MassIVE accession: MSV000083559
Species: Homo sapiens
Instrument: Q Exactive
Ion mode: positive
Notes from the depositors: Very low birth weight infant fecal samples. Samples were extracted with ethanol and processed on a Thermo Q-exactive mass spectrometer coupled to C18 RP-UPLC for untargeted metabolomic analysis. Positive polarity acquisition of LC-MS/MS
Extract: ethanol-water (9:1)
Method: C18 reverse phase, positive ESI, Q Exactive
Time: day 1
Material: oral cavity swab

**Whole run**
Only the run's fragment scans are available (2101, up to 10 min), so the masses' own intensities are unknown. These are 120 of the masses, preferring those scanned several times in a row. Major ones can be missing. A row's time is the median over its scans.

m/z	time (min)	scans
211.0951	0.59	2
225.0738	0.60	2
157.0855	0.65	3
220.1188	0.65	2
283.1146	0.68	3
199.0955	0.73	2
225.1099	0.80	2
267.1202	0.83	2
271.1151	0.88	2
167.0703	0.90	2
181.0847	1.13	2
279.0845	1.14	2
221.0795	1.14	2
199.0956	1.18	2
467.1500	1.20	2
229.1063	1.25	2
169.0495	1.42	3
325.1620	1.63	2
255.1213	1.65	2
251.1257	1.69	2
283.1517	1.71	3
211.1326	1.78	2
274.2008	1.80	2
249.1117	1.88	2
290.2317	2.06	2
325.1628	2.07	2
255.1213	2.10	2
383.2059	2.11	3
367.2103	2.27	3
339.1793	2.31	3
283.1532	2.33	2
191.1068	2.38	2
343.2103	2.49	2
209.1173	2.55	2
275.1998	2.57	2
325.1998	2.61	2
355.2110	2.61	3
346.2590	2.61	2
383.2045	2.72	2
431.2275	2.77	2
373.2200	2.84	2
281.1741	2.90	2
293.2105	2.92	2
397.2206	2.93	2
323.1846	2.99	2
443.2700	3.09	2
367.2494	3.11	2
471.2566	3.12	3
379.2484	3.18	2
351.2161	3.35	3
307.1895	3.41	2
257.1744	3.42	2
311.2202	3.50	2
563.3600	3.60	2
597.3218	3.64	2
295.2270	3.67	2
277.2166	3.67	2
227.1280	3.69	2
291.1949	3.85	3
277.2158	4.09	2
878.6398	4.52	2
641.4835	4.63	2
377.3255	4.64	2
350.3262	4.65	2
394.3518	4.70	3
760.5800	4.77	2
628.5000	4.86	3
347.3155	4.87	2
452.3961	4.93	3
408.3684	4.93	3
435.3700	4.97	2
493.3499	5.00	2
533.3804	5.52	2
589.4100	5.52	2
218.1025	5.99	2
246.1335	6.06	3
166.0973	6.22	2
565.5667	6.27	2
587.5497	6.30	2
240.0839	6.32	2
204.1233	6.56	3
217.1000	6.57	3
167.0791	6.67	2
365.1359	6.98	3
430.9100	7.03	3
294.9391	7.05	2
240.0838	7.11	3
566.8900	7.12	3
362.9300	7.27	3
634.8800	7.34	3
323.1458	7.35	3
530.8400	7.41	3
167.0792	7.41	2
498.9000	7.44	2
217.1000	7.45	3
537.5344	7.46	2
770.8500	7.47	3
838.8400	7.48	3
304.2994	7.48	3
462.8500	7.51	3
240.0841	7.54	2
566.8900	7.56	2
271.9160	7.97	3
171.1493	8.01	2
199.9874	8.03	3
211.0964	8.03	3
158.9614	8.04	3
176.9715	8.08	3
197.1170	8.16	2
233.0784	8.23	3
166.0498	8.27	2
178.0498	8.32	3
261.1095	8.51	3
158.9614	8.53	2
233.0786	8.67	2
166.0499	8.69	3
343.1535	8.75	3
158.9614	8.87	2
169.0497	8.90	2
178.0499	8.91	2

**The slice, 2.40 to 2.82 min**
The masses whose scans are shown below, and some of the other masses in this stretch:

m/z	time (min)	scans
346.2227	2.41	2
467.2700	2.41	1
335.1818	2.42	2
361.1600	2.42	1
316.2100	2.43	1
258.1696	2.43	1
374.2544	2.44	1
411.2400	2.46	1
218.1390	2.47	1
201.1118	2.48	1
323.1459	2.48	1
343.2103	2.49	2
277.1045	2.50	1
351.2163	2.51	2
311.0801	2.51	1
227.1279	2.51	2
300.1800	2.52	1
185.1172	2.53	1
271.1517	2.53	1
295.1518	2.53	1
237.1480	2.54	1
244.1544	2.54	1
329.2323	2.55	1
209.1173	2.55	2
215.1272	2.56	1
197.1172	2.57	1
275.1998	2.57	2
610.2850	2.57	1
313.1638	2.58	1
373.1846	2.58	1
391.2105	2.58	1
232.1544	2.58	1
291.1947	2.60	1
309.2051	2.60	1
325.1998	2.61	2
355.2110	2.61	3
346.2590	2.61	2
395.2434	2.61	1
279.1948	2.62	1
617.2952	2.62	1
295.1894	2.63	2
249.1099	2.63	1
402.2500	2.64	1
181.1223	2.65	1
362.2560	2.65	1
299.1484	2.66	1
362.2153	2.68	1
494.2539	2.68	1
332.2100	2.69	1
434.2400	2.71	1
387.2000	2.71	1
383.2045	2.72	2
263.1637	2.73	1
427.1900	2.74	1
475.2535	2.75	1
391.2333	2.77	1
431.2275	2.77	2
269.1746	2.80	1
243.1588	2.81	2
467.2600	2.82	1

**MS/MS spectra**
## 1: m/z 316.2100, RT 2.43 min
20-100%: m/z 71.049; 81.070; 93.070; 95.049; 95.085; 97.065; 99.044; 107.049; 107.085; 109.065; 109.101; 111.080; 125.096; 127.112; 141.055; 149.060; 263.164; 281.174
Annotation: C16H30NO5+; most likely C16H26O5 as [M+NH4]+. No structure assigned.
Peak formulas, by exact mass:
  m/z 281.174 C16H25O4+ loss of H2O + NH3
  m/z 263.164 C16H23O3+ loss of 2 H2O + NH3
  m/z 149.060 C9H9O2+
  m/z 141.055 C7H9O3+
  m/z 127.112 C8H15O+
  m/z 111.080 C7H11O+
  m/z 109.101 C8H13+
  m/z 109.065 C7H9O+
  m/z 107.085 C8H11+
  m/z 107.049 C7H7O+
  m/z 99.044 C5H7O2+
  m/z 97.065 C6H9O+
  m/z 95.085 C7H11+
  m/z 95.049 C6H7O+
  m/z 93.070 C7H9+
  m/z 81.070 C6H9+
  m/z 71.049 C4H7O+

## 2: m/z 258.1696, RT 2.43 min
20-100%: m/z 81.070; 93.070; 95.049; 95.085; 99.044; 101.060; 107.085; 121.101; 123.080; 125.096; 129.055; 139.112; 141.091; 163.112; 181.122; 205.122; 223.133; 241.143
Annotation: Composition C13H24NO4+; not identified further.
Peak formulas, by exact mass:
  m/z 241.143 C13H21O4+ loss of NH3
  m/z 223.133 C13H19O3+ loss of H2O + NH3
  m/z 205.122 C13H17O2+ loss of 2 H2O + NH3
  m/z 181.122 C11H17O2+ loss of C2H7NO2
  m/z 163.112 C11H15O+
  m/z 141.091 C8H13O2+
  m/z 139.112 C9H15O+
  m/z 129.055 C6H9O3+
  m/z 107.085 C8H11+
  m/z 101.060 C5H9O2+
  m/z 99.044 C5H7O2+
  m/z 95.085 C7H11+
  m/z 95.049 C6H7O+
  m/z 93.070 C7H9+
  m/z 81.070 C6H9+

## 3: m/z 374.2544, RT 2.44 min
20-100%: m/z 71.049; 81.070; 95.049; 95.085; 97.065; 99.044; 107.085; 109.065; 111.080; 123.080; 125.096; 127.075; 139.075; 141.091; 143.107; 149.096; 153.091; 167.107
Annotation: C19H36NO6+; most likely C19H32O6 as [M+NH4]+. No structure assigned.
Peak formulas, by exact mass:
  m/z 167.107 C10H15O2+
  m/z 153.091 C9H13O2+
  m/z 143.107 C8H15O2+
  m/z 141.091 C8H13O2+
  m/z 139.075 C8H11O2+
  m/z 127.075 C7H11O2+
  m/z 111.080 C7H11O+
  m/z 109.065 C7H9O+
  m/z 107.085 C8H11+
  m/z 99.044 C5H7O2+
  m/z 97.065 C6H9O+
  m/z 95.085 C7H11+
  m/z 95.049 C6H7O+
  m/z 81.070 C6H9+
  m/z 71.049 C4H7O+

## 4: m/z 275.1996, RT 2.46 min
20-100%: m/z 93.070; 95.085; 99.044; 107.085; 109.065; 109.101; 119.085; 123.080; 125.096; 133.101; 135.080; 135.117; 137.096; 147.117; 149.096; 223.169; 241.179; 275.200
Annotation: Composition C18H27O2+; not identified further.
Peak formulas, by exact mass:
  m/z 275.200 precursor
  m/z 223.169 C14H23O2+ loss of C4H4
  m/z 147.117 C11H15+
  m/z 137.096 C9H13O+
  m/z 135.117 C10H15+
  m/z 119.085 C9H11+
  m/z 109.101 C8H13+
  m/z 109.065 C7H9O+
  m/z 107.085 C8H11+
  m/z 99.044 C5H7O2+
  m/z 95.085 C7H11+
  m/z 93.070 C7H9+

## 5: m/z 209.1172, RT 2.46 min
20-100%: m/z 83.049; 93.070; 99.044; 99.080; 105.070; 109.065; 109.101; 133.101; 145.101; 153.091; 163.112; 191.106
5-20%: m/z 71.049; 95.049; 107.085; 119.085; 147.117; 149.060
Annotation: Composition C12H17O3+; not identified further.
Peak formulas, by exact mass:
  m/z 191.106 C12H15O2+ loss of H2O
  m/z 163.112 C11H15O+ loss of CH2O2
  m/z 153.091 C9H13O2+ loss of C3H4O
  m/z 149.060 C9H9O2+ loss of C3H8O
  m/z 147.117 C11H15+ loss of CH2O3
  m/z 145.101 C11H13+ loss of CH2O2 + H2O
  m/z 119.085 C9H11+ loss of C3H6O3
  m/z 109.101 C8H13+
  m/z 109.065 C7H9O+
  m/z 107.085 C8H11+
  m/z 105.070 C8H9+
  m/z 99.080 C6H11O+
  m/z 99.044 C5H7O2+
  m/z 95.049 C6H7O+
  m/z 93.070 C7H9+
  m/z 83.049 C5H7O+
  m/z 71.049 C4H7O+

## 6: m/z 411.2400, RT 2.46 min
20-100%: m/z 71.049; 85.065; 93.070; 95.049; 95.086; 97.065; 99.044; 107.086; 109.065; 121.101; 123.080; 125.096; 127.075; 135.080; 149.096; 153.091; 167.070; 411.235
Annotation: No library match. Candidate ion formulas, none certain: C22H35O7+, score 0.20. Fragments with one fitting formula: 107.086 C8H11+, 95.086 C7H11+, 93.070 C7H9+, 71.049 C4H7O+.

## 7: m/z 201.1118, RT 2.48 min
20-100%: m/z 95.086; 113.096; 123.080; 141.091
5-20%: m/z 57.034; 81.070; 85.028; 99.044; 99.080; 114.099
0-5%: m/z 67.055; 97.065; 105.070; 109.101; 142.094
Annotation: Composition C10H17O4+; not identified further.
Peak formulas, by exact mass:
  m/z 141.091 C8H13O2+ loss of C2H4O2
  m/z 113.096 C7H13O+ loss of C3H4O3
  m/z 99.080 C6H11O+
  m/z 99.044 C5H7O2+
  m/z 95.086 C7H11+
  m/z 85.028 C4H5O2+
  m/z 81.070 C6H9+
  m/z 67.055 C5H7+
  m/z 57.034 C3H5O+

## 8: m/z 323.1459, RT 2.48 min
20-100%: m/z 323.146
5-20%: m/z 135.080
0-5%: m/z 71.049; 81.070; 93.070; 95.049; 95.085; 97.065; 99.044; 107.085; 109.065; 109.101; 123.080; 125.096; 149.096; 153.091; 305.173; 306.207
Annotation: Composition C15H24NaO6+; not identified further. This ion alone may not settle the call.
Peak formulas, by exact mass:
  m/z 323.146 precursor
  m/z 153.091 C9H13O2+
  m/z 109.101 C8H13+
  m/z 109.065 C7H9O+
  m/z 107.085 C8H11+
  m/z 99.044 C5H7O2+
  m/z 97.065 C6H9O+
  m/z 95.085 C7H11+
  m/z 95.049 C6H7O+
  m/z 93.070 C7H9+
  m/z 81.070 C6H9+
  m/z 71.049 C4H7O+

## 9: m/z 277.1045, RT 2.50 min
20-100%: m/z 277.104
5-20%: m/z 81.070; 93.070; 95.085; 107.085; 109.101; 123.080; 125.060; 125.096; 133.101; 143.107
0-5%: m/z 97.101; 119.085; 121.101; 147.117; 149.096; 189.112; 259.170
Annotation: C13H18NaO5+; most likely C13H18O5 as [M+Na]+. No structure assigned.
Peak formulas, by exact mass:
  m/z 277.104 precursor
  m/z 189.112 C9H17O4+ loss of C4HNaO
  m/z 147.117 C11H15+
  m/z 143.107 C8H15O2+
  m/z 125.060 C7H9O2+
  m/z 119.085 C9H11+
  m/z 109.101 C8H13+
  m/z 107.085 C8H11+
  m/z 97.101 C7H13+
  m/z 95.085 C7H11+
  m/z 93.070 C7H9+
  m/z 81.070 C6H9+

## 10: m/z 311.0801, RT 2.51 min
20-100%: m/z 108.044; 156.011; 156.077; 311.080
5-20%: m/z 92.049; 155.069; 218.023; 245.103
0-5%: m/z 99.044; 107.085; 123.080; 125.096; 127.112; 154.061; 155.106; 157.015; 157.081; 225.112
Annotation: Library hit: Sulfadimethoxine; C12H14N4O4S; [M+H]+; COc1cc(NS(=O)(=O)c2ccc(N)cc2)nc(OC)n1. The isomer Sulfadoxine (COc1ncnc(NS(=O)(=O)c2ccc(N)cc2)c1OC) fits about as well. Class: Benzene and substituted derivatives.
Peak formulas, by exact mass:
  m/z 311.080 precursor
  m/z 245.103 C12H13N4O2+ loss of H2O2S
  m/z 218.023 C6H8N3O4S+ loss of C6H7N
  m/z 156.077 C6H10N3O2+
  m/z 156.011 C6H6NO2S+
  m/z 154.061 C6H8N3O2+
  m/z 108.044 C6H6NO+
  m/z 92.049 C6H6N+

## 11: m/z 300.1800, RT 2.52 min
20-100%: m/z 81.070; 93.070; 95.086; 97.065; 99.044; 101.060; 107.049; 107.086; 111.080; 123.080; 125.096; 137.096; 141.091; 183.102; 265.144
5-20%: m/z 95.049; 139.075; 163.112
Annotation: Best ion formula, uncertain: C15H26NO5+.
Peak formulas, by exact mass:
  m/z 265.144 C15H21O4+ loss of H2O + NH3
  m/z 183.102 C10H15O3+
  m/z 163.112 C11H15O+
  m/z 141.091 C8H13O2+
  m/z 139.075 C8H11O2+
  m/z 137.096 C9H13O+
  m/z 111.080 C7H11O+
  m/z 107.086 C8H11+
  m/z 107.049 C7H7O+
  m/z 101.060 C5H9O2+
  m/z 99.044 C5H7O2+
  m/z 97.065 C6H9O+
  m/z 95.086 C7H11+
  m/z 95.049 C6H7O+
  m/z 93.070 C7H9+
  m/z 81.070 C6H9+

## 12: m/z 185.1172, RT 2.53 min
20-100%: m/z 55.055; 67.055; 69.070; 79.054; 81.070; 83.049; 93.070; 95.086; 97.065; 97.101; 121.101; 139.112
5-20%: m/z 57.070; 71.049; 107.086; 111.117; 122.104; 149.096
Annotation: C10H17O3+; most likely C10H16O3 as [M+H]+. No structure assigned.
Candidates, with the chance of each:
  Sebacic acid, O=C(O)CCCCCCCCC(=O)O as [M+H-H2O]+ 0.18
  oxacycloundecane-2,11-dione, O=C1CCCCCCCCC(=O)O1 as [M+H]+ 0.03
  other 0.79
Peak formulas, by exact mass:
  m/z 139.112 C9H15O+ loss of CH2O2
  m/z 111.117 C8H15+ loss of C2H2O3
  m/z 107.086 C8H11+ loss of C2H6O3
  m/z 97.101 C7H13+ loss of C3H4O3
  m/z 97.065 C6H9O+ loss of C4H8O2
  m/z 95.086 C7H11+ loss of C3H6O3
  m/z 93.070 C7H9+ loss of C3H8O3
  m/z 83.049 C5H7O+
  m/z 81.070 C6H9+
  m/z 79.054 C6H7+
  m/z 71.049 C4H7O+
  m/z 69.070 C5H9+
  m/z 67.055 C5H7+
  m/z 57.070 C4H9+
  m/z 55.055 C4H7+

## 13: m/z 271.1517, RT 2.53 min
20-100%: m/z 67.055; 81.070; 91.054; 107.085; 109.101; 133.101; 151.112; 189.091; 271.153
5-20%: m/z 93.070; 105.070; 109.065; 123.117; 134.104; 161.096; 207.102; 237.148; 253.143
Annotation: Composition C14H23O5+; not identified further.
Peak formulas, by exact mass:
  m/z 271.153 precursor
  m/z 253.143 C14H21O4+ loss of H2O
  m/z 207.102 C12H15O3+
  m/z 189.091 C12H13O2+
  m/z 161.096 C11H13O+
  m/z 151.112 C10H15O+
  m/z 123.117 C9H15+
  m/z 109.101 C8H13+
  m/z 109.065 C7H9O+
  m/z 107.085 C8H11+
  m/z 105.070 C8H9+
  m/z 93.070 C7H9+
  m/z 91.054 C7H7+
  m/z 81.070 C6H9+
  m/z 67.055 C5H7+

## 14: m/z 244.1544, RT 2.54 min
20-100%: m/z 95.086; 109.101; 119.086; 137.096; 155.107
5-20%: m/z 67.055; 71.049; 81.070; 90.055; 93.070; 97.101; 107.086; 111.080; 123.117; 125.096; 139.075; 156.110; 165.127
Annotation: Composition C12H22NO4+; not identified further.
Peak formulas, by exact mass:
  m/z 165.127 C11H17O+ loss of CH5NO3
  m/z 155.107 C9H15O2+ loss of C3H7NO2
  m/z 139.075 C8H11O2+
  m/z 137.096 C9H13O+
  m/z 123.117 C9H15+
  m/z 119.086 C9H11+
  m/z 111.080 C7H11O+
  m/z 109.101 C8H13+
  m/z 107.086 C8H11+
  m/z 97.101 C7H13+
  m/z 95.086 C7H11+
  m/z 93.070 C7H9+
  m/z 90.055 C3H8NO2+
  m/z 81.070 C6H9+
  m/z 71.049 C4H7O+
  m/z 67.055 C5H7+

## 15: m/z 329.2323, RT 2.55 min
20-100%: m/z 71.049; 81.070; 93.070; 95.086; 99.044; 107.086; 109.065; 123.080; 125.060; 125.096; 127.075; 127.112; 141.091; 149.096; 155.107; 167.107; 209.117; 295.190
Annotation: Composition C18H33O5+; not identified further. This ion alone may not settle the call.
Peak formulas, by exact mass:
  m/z 295.190 C17H27O4+
  m/z 167.107 C10H15O2+
  m/z 155.107 C9H15O2+
  m/z 141.091 C8H13O2+
  m/z 127.112 C8H15O+
  m/z 127.075 C7H11O2+
  m/z 125.060 C7H9O2+
  m/z 109.065 C7H9O+
  m/z 107.086 C8H11+
  m/z 99.044 C5H7O2+
  m/z 95.086 C7H11+
  m/z 93.070 C7H9+
  m/z 81.070 C6H9+
  m/z 71.049 C4H7O+

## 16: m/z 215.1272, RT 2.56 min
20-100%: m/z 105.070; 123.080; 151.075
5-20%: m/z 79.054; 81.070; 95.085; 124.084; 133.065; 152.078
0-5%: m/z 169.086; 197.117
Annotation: C11H19O4+; most likely C11H18O4 as [M+H]+. No structure assigned. Likely class: Fatty Acyls.
Candidates for C11H18O4 [M+H]+, with the chance of each:
  COC(=O)CCC=CCCCC(=O)OC (in silico) 0.11
  dimethyl 2-(4-methylpent-4-enyl)propanedioate, C=C(C)CCCC(C(=O)OC)C(=O)OC 0.09
  dimethyl (Z)-3-methyloct-2-enedioate, COC(=O)C=C(C)CCCCC(=O)OC 0.04
  other 0.76
Peak formulas, by exact mass:
  m/z 197.117 C11H17O3+ loss of H2O
  m/z 151.075 C9H11O2+
  m/z 133.065 C9H9O+
  m/z 105.070 C8H9+
  m/z 95.085 C7H11+
  m/z 81.070 C6H9+
  m/z 79.054 C6H7+

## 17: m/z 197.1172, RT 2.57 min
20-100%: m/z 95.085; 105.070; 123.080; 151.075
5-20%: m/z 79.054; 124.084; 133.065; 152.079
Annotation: Elutes with scan 16, and together they fit one molecule, C11H18O4, as [M+H]+ there and [M+H-H2O]+ here. So this ion is probably C11H17O3+.
Peak formulas, by exact mass:
  m/z 151.075 C9H11O2+ loss of C2H6O
  m/z 133.065 C9H9O+
  m/z 105.070 C8H9+ loss of C3H8O3
  m/z 95.085 C7H11+
  m/z 79.054 C6H7+

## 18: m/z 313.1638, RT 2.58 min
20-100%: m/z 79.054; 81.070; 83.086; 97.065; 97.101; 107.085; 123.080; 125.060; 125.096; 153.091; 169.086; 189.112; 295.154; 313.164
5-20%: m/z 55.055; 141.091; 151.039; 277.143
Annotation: Best ion formula, uncertain: C16H25O6+.
Peak formulas, by exact mass:
  m/z 313.164 precursor
  m/z 295.154 C16H23O5+ loss of H2O
  m/z 277.143 C16H21O4+ loss of 2 H2O
  m/z 189.112 C9H17O4+
  m/z 169.086 C9H13O3+
  m/z 153.091 C9H13O2+
  m/z 151.039 C8H7O3+
  m/z 141.091 C8H13O2+
  m/z 125.060 C7H9O2+
  m/z 107.085 C8H11+
  m/z 97.101 C7H13+
  m/z 97.065 C6H9O+
  m/z 83.086 C6H11+
  m/z 81.070 C6H9+
  m/z 79.054 C6H7+
  m/z 55.055 C4H7+

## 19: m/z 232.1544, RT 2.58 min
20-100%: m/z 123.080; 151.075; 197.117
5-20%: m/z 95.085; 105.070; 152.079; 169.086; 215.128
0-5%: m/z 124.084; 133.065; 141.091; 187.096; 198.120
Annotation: Comes out with scan 16, and together they fit one molecule, C11H18O4, as [M+H]+ there and [M+NH4]+ here. That would make the ion C11H22NO4+.
Peak formulas, by exact mass:
  m/z 215.128 C11H19O4+ loss of NH3
  m/z 197.117 C11H17O3+ loss of H2O + NH3
  m/z 169.086 C9H13O3+
  m/z 151.075 C9H11O2+
  m/z 133.065 C9H9O+
  m/z 105.070 C8H9+
  m/z 95.085 C7H11+

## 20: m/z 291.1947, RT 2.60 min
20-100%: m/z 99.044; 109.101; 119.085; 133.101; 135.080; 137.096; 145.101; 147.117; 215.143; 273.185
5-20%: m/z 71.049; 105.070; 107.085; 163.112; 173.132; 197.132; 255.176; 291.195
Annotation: Composition C18H27O3+; not identified further.
Peak formulas, by exact mass:
  m/z 291.195 precursor
  m/z 273.185 C18H25O2+ loss of H2O
  m/z 215.143 C15H19O+ loss of C3H8O2
  m/z 197.132 C15H17+
  m/z 173.132 C13H17+
  m/z 163.112 C11H15O+
  m/z 147.117 C11H15+
  m/z 145.101 C11H13+
  m/z 137.096 C9H13O+
  m/z 119.085 C9H11+
  m/z 109.101 C8H13+
  m/z 107.085 C8H11+
  m/z 105.070 C8H9+
  m/z 99.044 C5H7O2+
  m/z 71.049 C4H7O+

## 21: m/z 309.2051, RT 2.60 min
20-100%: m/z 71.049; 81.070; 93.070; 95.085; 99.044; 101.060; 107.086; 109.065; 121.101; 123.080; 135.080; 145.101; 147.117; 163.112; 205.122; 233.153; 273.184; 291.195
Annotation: Composition C18H29O4+; not identified further.
Peak formulas, by exact mass:
  m/z 291.195 C18H27O3+ loss of H2O
  m/z 273.184 C18H25O2+ loss of 2 H2O
  m/z 233.153 C15H21O2+ loss of C3H8O2
  m/z 205.122 C13H17O2+
  m/z 163.112 C11H15O+
  m/z 147.117 C11H15+
  m/z 145.101 C11H13+
  m/z 109.065 C7H9O+
  m/z 107.086 C8H11+
  m/z 101.060 C5H9O2+
  m/z 99.044 C5H7O2+
  m/z 95.085 C7H11+
  m/z 93.070 C7H9+
  m/z 81.070 C6H9+
  m/z 71.049 C4H7O+

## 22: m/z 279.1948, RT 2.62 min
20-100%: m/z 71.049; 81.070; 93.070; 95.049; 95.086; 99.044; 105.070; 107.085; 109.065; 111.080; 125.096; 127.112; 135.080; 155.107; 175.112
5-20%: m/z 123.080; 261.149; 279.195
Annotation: Composition C17H27O3+; not identified further.
Peak formulas, by exact mass:
  m/z 279.195 precursor
  m/z 175.112 C12H15O+
  m/z 155.107 C9H15O2+
  m/z 127.112 C8H15O+
  m/z 111.080 C7H11O+
  m/z 109.065 C7H9O+
  m/z 107.085 C8H11+
  m/z 105.070 C8H9+
  m/z 99.044 C5H7O2+
  m/z 95.086 C7H11+
  m/z 95.049 C6H7O+
  m/z 93.070 C7H9+
  m/z 81.070 C6H9+
  m/z 71.049 C4H7O+

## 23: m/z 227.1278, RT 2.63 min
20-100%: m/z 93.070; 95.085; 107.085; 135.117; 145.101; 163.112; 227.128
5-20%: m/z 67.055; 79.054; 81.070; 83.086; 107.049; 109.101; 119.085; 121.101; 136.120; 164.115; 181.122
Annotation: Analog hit: Dodecanedioic acid | O=C(O)CCCCCCCCCCC(=O)O | [M+H]+ | delta -4.0313 | -H4. So [M+H]+ of C12H18O4. The link is tentative.
Peak formulas, by exact mass:
  m/z 227.128 precursor
  m/z 181.122 C11H17O2+ loss of CH2O2
  m/z 163.112 C11H15O+ loss of CH2O2 + H2O
  m/z 145.101 C11H13+
  m/z 135.117 C10H15+ loss of C2H4O4
  m/z 119.085 C9H11+
  m/z 109.101 C8H13+
  m/z 107.085 C8H11+
  m/z 107.049 C7H7O+
  m/z 95.085 C7H11+
  m/z 93.070 C7H9+
  m/z 83.086 C6H11+
  m/z 81.070 C6H9+
  m/z 79.054 C6H7+
  m/z 67.055 C5H7+

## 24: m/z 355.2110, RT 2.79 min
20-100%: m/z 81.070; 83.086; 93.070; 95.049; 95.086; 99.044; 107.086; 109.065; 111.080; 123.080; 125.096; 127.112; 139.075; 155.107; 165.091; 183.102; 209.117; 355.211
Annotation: Best ion formula, uncertain: C19H31O6+.
Peak formulas, by exact mass:
  m/z 355.211 precursor
  m/z 209.117 C12H17O3+
  m/z 183.102 C10H15O3+
  m/z 165.091 C10H13O2+
  m/z 155.107 C9H15O2+
  m/z 139.075 C8H11O2+
  m/z 127.112 C8H15O+
  m/z 111.080 C7H11O+
  m/z 109.065 C7H9O+
  m/z 107.086 C8H11+
  m/z 99.044 C5H7O2+
  m/z 95.086 C7H11+
  m/z 95.049 C6H7O+
  m/z 93.070 C7H9+
  m/z 83.086 C6H11+
  m/z 81.070 C6H9+

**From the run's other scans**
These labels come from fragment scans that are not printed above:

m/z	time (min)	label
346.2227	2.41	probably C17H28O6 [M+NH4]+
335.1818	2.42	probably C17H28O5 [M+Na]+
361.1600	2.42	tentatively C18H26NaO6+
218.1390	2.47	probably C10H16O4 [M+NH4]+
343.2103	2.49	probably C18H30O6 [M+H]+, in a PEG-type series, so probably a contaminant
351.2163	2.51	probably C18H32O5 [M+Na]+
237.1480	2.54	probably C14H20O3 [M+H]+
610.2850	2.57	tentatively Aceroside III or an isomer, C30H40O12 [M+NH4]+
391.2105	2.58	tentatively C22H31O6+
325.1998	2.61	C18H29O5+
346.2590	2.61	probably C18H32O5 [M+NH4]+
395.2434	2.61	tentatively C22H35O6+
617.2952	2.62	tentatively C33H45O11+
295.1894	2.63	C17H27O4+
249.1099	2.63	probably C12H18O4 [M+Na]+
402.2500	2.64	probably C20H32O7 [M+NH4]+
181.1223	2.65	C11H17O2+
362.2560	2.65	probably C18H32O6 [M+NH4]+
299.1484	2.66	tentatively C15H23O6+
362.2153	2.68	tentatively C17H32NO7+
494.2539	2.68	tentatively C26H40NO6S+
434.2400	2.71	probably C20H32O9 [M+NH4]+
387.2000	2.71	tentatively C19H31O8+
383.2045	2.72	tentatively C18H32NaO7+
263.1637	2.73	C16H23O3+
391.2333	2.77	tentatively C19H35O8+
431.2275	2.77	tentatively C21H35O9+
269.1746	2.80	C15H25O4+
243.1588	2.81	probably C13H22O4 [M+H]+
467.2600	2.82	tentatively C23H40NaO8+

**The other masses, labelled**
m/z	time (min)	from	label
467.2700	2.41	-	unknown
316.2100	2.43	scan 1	probably C16H26O5 [M+NH4]+
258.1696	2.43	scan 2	C13H24NO4+
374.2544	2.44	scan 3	probably C19H32O6 [M+NH4]+
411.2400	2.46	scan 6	unknown
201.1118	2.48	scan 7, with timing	probably [M+H]+ of the molecule that gives 218.1390 (C10H16O4)
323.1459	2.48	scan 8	probably C15H24NaO6+
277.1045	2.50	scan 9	probably C13H18O5 [M+Na]+
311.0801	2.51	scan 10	putatively Sulfadimethoxine or an isomer, C12H14N4O4S [M+H]+, often an added standard
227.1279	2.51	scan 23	probably C12H18O4 [M+H]+
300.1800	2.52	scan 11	tentatively C15H26NO5+
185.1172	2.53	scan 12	probably C10H16O3 [M+H]+
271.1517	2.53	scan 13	C14H23O5+
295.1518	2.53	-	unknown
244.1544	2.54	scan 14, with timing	probably [M+NH4]+ of the molecule that gives 227.1279 (C12H18O4)
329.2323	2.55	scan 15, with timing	probably [M+H]+ of the molecule that gives 346.2590 (C18H32O5)
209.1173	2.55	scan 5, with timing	probably [M+H-H2O]+ of the molecule that gives 227.1279 (C12H18O4)
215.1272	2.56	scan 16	probably C11H18O4 [M+H]+
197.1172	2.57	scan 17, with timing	probably [M+H-H2O]+ of the molecule that gives 215.1272 (C11H18O4)
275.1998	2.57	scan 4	C18H27O2+
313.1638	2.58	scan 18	tentatively C16H25O6+
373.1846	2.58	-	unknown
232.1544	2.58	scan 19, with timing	probably [M+NH4]+ of the molecule that gives 215.1272 (C11H18O4)
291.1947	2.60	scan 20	C18H27O3+
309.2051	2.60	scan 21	C18H29O4+
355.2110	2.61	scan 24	tentatively C19H31O6+
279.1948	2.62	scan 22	C17H27O3+
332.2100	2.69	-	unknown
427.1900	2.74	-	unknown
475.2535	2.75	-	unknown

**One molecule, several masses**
- At 2.47 min, 2 masses probably come from one molecule, C10H16O4: 218.1390 [M+NH4]+ and 201.1118 [M+H]+.
- At 2.51 min, 3 masses probably come from one molecule, C12H18O4: 227.1279 [M+H]+, 244.1544 [M+NH4]+ and 209.1173 [M+H-H2O]+.
- At 2.56 min, 3 masses probably come from one molecule, C11H18O4: 215.1272 [M+H]+, 232.1544 [M+NH4]+ and 197.1172 [M+H-H2O]+.
- At 2.61 min, 2 masses probably come from one molecule, C18H32O5: 346.2590 [M+NH4]+ and 329.2323 [M+H]+.